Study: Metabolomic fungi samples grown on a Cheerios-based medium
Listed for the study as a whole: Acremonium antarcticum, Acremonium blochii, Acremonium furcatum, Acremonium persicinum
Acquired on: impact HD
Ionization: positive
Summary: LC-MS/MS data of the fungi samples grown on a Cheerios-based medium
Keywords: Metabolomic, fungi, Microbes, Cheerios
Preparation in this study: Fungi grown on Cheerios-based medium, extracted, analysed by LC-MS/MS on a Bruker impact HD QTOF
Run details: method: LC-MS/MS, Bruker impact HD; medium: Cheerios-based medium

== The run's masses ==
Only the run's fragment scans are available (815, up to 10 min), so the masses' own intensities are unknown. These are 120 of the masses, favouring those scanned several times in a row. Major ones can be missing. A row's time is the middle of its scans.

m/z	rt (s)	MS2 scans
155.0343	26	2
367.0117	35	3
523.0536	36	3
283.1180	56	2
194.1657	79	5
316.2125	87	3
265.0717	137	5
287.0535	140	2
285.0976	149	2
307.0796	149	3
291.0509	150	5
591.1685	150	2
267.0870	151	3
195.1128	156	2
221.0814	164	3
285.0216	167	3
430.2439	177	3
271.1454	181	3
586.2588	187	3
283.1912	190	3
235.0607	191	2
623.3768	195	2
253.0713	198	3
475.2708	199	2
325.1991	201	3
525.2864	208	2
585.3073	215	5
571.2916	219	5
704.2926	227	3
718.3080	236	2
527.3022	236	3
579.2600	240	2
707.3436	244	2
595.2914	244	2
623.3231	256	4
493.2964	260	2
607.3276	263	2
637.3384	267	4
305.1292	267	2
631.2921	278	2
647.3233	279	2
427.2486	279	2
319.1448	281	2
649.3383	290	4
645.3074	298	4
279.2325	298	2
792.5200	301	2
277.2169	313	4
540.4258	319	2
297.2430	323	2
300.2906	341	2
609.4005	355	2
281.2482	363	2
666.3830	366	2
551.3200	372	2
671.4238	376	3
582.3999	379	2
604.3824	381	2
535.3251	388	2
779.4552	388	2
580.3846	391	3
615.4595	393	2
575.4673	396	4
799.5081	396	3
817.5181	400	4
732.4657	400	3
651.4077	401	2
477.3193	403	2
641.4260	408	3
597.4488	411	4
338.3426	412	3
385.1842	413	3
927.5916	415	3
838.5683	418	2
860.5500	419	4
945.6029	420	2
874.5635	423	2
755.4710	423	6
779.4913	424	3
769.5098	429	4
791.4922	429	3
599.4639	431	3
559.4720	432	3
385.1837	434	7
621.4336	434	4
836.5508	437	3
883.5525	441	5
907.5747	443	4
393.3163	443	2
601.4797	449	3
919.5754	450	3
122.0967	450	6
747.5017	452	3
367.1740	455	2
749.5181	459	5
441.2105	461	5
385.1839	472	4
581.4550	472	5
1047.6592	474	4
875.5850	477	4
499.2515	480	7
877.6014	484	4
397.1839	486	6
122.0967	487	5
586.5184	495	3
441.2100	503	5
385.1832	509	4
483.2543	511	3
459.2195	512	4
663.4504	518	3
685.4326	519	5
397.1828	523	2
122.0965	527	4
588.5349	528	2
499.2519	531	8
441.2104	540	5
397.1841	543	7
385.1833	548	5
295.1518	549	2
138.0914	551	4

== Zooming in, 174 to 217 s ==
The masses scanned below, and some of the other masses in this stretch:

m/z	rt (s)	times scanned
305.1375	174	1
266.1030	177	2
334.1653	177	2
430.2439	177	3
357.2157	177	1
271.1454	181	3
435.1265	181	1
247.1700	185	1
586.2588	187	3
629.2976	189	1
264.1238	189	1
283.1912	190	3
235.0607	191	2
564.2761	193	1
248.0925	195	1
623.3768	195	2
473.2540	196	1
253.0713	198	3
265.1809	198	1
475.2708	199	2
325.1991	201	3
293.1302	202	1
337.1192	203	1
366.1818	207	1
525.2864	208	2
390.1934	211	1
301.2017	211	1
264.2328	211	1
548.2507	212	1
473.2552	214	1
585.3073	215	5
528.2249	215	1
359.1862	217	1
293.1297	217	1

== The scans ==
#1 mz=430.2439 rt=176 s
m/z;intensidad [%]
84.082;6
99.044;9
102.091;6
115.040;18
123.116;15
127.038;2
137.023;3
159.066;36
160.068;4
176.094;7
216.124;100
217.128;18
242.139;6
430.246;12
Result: [M+H]+ of C21H35NO8, probably COC(=O)CCC(=O)OCCN1C(C)(C)CC(OC(=O)CCC(=O)OC)CC1(C)C. Confidence 0.77.
Ranked candidates for C21H35NO8 [M+H]+:
77% COC(=O)CCC(=O)OCCN1C(C)(C)CC(OC(=O)CCC(=O)OC)CC1(C)C
23% not listed
Fragment ions:
430.246 C21H36NO8+ (precursor)
242.139 C12H20NO4+
216.124 C10H18NO4+
159.066 C7H11O4+
115.040 C5H7O3+
102.091 C5H12NO+
99.044 C5H7O2+
84.082 C5H10N+ tetrahydropyridinium (piperidine type)

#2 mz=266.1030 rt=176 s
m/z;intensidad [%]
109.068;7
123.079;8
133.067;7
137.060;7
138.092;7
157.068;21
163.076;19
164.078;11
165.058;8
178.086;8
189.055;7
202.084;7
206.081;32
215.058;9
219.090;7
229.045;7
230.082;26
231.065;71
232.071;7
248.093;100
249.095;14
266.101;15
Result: The ion is C13H16NO5+. Confidence 0.99.
Ranked candidates for C13H15NO5 [M+H]+:
7% O=C(O)CC(=O)NCCc1ccc2c(c1)OCCO2
7% nigerloxin, CC=Cc1c(C)c(OC)c(C(=O)O)c(C(N)=O)c1O
86% not listed
Fragment ions:
266.101 C13H16NO5+ (precursor)
248.093 C13H14NO4+ (loss of H2O)
231.065 C13H11O4+ (loss of H2O + NH3)
230.082 C13H12NO3+ (loss of 2 H2O)
189.055 C11H9O3+ (loss of C2H7NO2)
178.086 C10H12NO2+ (loss of C3H4O3)
163.076 C10H11O2+
138.092 C8H12NO+
137.060 C8H9O2+

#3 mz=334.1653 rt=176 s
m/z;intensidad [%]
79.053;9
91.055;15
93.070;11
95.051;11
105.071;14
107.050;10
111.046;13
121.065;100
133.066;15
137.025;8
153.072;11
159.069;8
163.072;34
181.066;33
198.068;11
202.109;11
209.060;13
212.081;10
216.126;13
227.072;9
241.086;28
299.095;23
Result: The ion is C18H24NO5+. Confidence 0.96.
Fragment ions:
241.086 C15H13O3+
198.068 C13H10O2+•
181.066 C13H9O+
133.066 C9H9O+
121.065 C8H9O+
107.050 C7H7O+
105.071 C8H9+
93.070 C7H9+
91.055 C7H7+
79.053 C6H7+

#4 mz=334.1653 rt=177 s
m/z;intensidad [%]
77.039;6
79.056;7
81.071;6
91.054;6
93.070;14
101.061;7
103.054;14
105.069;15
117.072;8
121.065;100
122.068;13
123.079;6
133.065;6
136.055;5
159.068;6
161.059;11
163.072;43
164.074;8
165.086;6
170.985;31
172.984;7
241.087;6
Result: Best ion formula, uncertain: C18H24NO5+. Confidence 0.80.
Fragment ions:
241.087 C15H13O3+
133.065 C9H9O+
121.065 C8H9O+
105.069 C8H9+
103.054 C8H7+
93.070 C7H9+
91.054 C7H7+
77.039 C6H5+

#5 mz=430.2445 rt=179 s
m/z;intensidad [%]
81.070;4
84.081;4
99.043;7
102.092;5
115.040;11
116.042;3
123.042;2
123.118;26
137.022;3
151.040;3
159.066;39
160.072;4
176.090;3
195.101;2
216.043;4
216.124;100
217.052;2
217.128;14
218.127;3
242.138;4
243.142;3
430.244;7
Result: [M+H]+ of C21H35NO8, probably COC(=O)CCC(=O)OCCN1C(C)(C)CC(OC(=O)CCC(=O)OC)CC1(C)C. Confidence 0.76. Likely class: Carboxylic acids and derivatives.
Ranked candidates for C21H35NO8 [M+H]+:
76% COC(=O)CCC(=O)OCCN1C(C)(C)CC(OC(=O)CCC(=O)OC)CC1(C)C
24% not listed
Fragment ions:
430.244 C21H36NO8+ (precursor)
216.124 C10H18NO4+
159.066 C7H11O4+
123.118 C9H15+
102.092 C5H12NO+
84.081 C5H10N+ tetrahydropyridinium (piperidine type)

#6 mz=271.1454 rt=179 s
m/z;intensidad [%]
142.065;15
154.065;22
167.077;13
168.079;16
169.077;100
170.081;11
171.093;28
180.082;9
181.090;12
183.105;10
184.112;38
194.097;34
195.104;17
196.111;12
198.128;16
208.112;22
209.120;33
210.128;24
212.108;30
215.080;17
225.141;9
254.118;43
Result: Probably not a sample metabolite as such: calcium adduct ion, CaC10H23N4O2+. Confidence 0.57.

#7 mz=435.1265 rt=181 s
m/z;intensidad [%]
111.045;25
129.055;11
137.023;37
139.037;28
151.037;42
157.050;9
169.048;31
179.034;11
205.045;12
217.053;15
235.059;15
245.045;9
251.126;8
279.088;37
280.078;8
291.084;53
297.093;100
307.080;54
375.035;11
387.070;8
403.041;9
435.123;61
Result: By mass alone: 157.050 C7H9O4+, 129.055 C6H9O3+, 111.045 C6H7O2+.

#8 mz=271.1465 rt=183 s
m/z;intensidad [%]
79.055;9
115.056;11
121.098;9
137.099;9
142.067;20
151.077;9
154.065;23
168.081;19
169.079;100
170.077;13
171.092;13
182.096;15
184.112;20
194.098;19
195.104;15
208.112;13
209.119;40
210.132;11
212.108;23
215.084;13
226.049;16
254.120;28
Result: Probably not a sample metabolite as such: calcium adduct ion, CaC10H23N4O2+. Confidence 0.57.

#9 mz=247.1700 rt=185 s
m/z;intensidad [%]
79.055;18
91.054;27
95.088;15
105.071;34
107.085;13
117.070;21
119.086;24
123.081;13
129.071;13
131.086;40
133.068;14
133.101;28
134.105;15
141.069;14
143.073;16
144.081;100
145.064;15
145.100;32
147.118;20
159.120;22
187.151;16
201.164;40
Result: The ion is C16H23O2+. Confidence 0.99.
Fragment ions:
201.164 C15H21+ (loss of CH2O2)
147.118 C11H15+
145.064 C10H9O+
133.101 C10H13+
131.086 C10H11+
129.071 C10H9+
123.081 C8H11O+
119.086 C9H11+
117.070 C9H9+
107.085 C8H11+
105.071 C8H9+
91.054 C7H7+
79.055 C6H7+

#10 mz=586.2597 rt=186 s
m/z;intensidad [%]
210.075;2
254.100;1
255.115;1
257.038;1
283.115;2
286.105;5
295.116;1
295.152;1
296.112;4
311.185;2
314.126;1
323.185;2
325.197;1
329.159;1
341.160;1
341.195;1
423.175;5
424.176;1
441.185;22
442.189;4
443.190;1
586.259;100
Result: Candidate ion formulas, none certain: C30H40N3O7S+, score 0.44.

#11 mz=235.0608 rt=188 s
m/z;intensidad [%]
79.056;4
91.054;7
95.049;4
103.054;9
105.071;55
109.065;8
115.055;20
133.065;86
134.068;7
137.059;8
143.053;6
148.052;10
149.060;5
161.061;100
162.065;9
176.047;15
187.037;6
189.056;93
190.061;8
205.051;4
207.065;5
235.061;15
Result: The ion is C12H11O5+. Confidence 1.00.
Fragment ions:
235.061 C12H11O5+ (precursor)
207.065 C11H11O4+ (loss of CO)
189.056 C11H9O3+ (loss of CH2O2)
176.047 C10H8O3+•
161.061 C10H9O2+ (loss of C2H2O3)
149.060 C9H9O2+ (loss of C3H2O3)
148.052 C9H8O2+•
133.065 C9H9O+
115.055 C9H7+
105.071 C8H9+
103.054 C8H7+
91.054 C7H7+

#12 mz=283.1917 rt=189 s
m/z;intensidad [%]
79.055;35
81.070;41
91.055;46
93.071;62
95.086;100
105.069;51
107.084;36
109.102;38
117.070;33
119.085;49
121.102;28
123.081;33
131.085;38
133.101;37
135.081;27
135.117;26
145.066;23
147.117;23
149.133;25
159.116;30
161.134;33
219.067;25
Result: Best ion formula, uncertain: C16H27O4+. Confidence 0.55.
Fragment ions:
161.134 C12H17+
149.133 C11H17+
147.117 C11H15+
135.117 C10H15+
135.081 C9H11O+
133.101 C10H13+
131.085 C10H11+
123.081 C8H11O+
121.102 C9H13+
117.070 C9H9+
109.102 C8H13+
105.069 C8H9+
95.086 C7H11+
91.055 C7H7+
81.070 C6H9+
79.055 C6H7+

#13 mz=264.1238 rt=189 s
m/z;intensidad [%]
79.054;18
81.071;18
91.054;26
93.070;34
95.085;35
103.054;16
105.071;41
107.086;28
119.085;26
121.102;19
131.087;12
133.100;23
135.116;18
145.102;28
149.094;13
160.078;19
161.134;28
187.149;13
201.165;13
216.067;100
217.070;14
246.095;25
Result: Best ion formula, uncertain: C14H18NO4+. Confidence 0.61.
Fragment ions:
216.067 C12H10NO3+
161.134 C12H17+
145.102 C11H13+
135.116 C10H15+
121.102 C9H13+
119.085 C9H11+
107.086 C8H11+
105.071 C8H9+
103.054 C8H7+
95.085 C7H11+
93.070 C7H9+
91.054 C7H7+
81.071 C6H9+
79.054 C6H7+

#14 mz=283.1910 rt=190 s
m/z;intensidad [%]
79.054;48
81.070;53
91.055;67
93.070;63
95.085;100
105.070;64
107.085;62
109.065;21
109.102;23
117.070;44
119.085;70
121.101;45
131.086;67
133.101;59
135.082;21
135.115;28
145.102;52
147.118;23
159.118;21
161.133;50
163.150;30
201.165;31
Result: Likely formula C16H26O4 ([M+H]+, ion C16H27O4+). Confidence 0.90.
Fragment ions:
161.133 C12H17+
147.118 C11H15+
145.102 C11H13+
135.082 C9H11O+
133.101 C10H13+
131.086 C10H11+
121.101 C9H13+
119.085 C9H11+
117.070 C9H9+
109.102 C8H13+
109.065 C7H9O+
107.085 C8H11+
105.070 C8H9+
95.085 C7H11+
93.070 C7H9+
91.055 C7H7+
81.070 C6H9+
79.054 C6H7+

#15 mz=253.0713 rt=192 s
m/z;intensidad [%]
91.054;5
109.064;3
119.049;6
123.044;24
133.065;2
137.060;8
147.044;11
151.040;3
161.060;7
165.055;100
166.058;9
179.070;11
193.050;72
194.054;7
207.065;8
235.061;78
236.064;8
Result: The ion is C12H13O6+. Confidence 1.00.
Fragment ions:
235.061 C12H11O5+ (loss of H2O)
207.065 C11H11O4+ (loss of CH2O2)
193.050 C10H9O4+ (loss of C2H4O2)
179.070 C10H11O3+ (loss of C2H2O3)
165.055 C9H9O3+ (loss of C3H4O3)
161.060 C10H9O2+ (loss of C2H4O4)
147.044 C9H7O2+
137.060 C8H9O2+
119.049 C8H7O+
91.054 C7H7+

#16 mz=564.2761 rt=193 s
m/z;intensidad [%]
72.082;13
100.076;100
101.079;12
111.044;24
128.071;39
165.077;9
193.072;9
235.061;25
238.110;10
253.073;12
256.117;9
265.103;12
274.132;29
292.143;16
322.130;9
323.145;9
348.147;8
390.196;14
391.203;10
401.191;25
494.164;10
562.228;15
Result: By mass alone: 128.071 C6H10NO2+, 111.044 C6H7O2+, 100.076 C5H10NO+.

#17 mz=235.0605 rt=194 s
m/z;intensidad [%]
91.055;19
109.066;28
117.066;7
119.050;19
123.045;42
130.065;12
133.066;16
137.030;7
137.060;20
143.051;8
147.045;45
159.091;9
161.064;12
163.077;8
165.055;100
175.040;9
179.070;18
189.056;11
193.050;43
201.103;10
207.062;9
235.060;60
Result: Likely formula C12H10O5 ([M+H]+, ion C12H11O5+). Confidence 0.71.
Ranked candidates for C12H10O5 [M+H]+:
12% Phloroglucide, Oc1cc(O)cc(-c2c(O)cc(O)cc2O)c1
4% 6-[(3,5-dihydroxyphenyl)methyl]-4-hydroxypyran-2-one, O=c1cc(O)cc(Cc2cc(O)cc(O)c2)o1
4% O=C1CCc2c(cc(O)c3c2OC(=O)CC3)O1
80% not listed
Fragment ions:
235.060 C12H11O5+ (precursor)
193.050 C10H9O4+ (loss of C2H2O)
189.056 C11H9O3+ (loss of CH2O2)
179.070 C10H11O3+ (loss of C2O2)
175.040 C10H7O3+ (loss of C2H4O2)
165.055 C9H9O3+ (loss of C3H2O2)
163.077 C10H11O2+ (loss of C2O3)
147.045 C9H7O2+ (loss of C3H4O3)
137.060 C8H9O2+ (loss of C4H2O3)
133.066 C9H9O+
119.050 C8H7O+
91.055 C7H7+

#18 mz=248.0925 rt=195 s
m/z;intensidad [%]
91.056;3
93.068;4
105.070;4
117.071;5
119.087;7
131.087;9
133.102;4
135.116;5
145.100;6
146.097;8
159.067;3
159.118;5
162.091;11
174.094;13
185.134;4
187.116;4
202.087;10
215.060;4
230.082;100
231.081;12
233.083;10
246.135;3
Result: Best ion formula, uncertain: C13H14NO4+. Confidence 0.86.
Fragment ions:
230.082 C13H12NO3+ (loss of H2O)
202.087 C12H12NO2+ (loss of CH2O2)
162.091 C10H12NO+ (loss of C3H2O3)
146.097 C10H12N+
133.102 C10H13+
131.087 C10H11+
117.071 C9H9+
105.070 C8H9+

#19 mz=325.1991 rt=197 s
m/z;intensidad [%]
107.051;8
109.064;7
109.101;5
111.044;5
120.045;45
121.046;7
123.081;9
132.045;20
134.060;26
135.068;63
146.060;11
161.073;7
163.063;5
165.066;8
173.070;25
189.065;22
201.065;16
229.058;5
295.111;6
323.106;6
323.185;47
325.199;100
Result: Best ion formula, uncertain: C16H30NaO5+. This ion alone may not settle the call. Some main peaks are unassigned, so the spectrum may be mixed.

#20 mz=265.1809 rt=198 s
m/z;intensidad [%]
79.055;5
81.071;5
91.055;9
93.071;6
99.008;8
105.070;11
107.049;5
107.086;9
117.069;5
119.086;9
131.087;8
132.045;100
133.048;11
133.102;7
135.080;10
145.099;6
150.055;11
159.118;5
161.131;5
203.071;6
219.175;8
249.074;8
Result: Best ion formula, uncertain: C16H25O3+. This scan alone may not settle the call. Some main peaks are unassigned, so the spectrum may be mixed.

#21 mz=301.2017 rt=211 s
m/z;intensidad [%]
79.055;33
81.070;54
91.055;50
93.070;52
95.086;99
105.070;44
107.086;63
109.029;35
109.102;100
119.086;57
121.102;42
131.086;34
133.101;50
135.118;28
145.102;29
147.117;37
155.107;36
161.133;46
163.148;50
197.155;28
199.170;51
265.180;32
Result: Likely formula C16H28O5 ([M+H]+, ion C16H29O5+). Confidence 0.82.
Fragment ions:
265.180 C16H25O3+ (loss of 2 H2O)
199.170 C12H23O2+
197.155 C12H21O2+
163.148 C12H19+
161.133 C12H17+
155.107 C9H15O2+
147.117 C11H15+
145.102 C11H13+
135.118 C10H15+
133.101 C10H13+
131.086 C10H11+
121.102 C9H13+
119.086 C9H11+
109.102 C8H13+
109.029 C6H5O2+
107.086 C8H11+
105.070 C8H9+
95.086 C7H11+
93.070 C7H9+
91.055 C7H7+
81.070 C6H9+
79.055 C6H7+

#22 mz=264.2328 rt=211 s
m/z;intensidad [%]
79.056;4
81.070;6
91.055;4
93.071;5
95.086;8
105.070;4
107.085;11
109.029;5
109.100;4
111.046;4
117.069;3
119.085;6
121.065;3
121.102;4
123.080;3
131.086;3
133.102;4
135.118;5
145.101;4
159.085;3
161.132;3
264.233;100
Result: The ion is C17H30NO+. Confidence 0.91.
Ranked candidates for C17H29NO [M+H]+:
5% CC1=CCCC2(C)CCC3C(C12)N(C)COC3(C)C
4% Victoxinine, C=C1C2CN(CCO)CC3C2C(C(C)C)CCC13C
3% Microgrewiapine A, CCCCC=CC=CC=CC1CCC(O)C(C)N1C
88% not listed
Fragment ions:
264.233 C17H30NO+ (precursor)
145.101 C11H13+
133.102 C10H13+
131.086 C10H11+
121.102 C9H13+
121.065 C8H9O+
119.085 C9H11+
117.069 C9H9+
107.085 C8H11+
105.070 C8H9+
95.086 C7H11+
91.055 C7H7+
81.070 C6H9+

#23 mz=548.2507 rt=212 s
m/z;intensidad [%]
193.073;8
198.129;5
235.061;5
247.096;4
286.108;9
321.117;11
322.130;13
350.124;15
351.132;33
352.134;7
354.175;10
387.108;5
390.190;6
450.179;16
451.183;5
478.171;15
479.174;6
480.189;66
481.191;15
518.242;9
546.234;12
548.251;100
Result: Losses from the precursor: CH2O to 518.242, C5H8 to 480.189.

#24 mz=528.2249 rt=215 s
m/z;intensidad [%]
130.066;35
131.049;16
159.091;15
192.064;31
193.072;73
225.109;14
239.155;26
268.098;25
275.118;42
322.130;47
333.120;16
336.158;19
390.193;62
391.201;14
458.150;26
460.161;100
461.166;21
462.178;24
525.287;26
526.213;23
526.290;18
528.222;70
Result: By mass alone: 130.066 C9H8N+.

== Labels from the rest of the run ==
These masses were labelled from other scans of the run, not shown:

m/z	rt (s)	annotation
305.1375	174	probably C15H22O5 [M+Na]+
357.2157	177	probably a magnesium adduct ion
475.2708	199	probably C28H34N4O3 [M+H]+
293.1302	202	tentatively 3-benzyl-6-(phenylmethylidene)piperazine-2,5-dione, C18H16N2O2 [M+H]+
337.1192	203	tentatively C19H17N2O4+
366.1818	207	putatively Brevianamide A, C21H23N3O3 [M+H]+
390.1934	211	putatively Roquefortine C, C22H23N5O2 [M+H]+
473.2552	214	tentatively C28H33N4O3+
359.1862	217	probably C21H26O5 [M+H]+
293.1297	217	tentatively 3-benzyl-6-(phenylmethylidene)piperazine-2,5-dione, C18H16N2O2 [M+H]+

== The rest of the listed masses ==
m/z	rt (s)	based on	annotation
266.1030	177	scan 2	C13H16NO5+
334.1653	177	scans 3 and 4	C18H24NO5+
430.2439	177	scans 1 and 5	likely COC(=O)CCC(=O)OCCN1C(C)(C)CC(OC(=O)CCC(=O)OC)CC1(C)C, C21H35NO8 [M+H]+, usually a lab contaminant
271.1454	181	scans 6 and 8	probably a calcium adduct ion
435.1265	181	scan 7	unknown
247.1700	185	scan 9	C16H23O2+
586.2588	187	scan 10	unknown
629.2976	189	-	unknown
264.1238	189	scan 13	tentatively C14H18NO4+
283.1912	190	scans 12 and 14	probably C16H26O4 [M+H]+
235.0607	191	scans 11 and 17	probably C12H10O5 [M+H]+
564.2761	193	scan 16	unknown
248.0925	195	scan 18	tentatively C13H14NO4+
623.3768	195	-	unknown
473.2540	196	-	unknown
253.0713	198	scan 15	C12H13O6+
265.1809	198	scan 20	tentatively C16H25O3+ (the spectrum may be mixed)
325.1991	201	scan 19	tentatively C16H30NaO5+ (the spectrum may be mixed)
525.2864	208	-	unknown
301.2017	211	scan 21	probably C16H28O5 [M+H]+
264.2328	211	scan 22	C17H30NO+
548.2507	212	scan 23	unknown
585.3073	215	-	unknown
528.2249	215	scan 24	unknown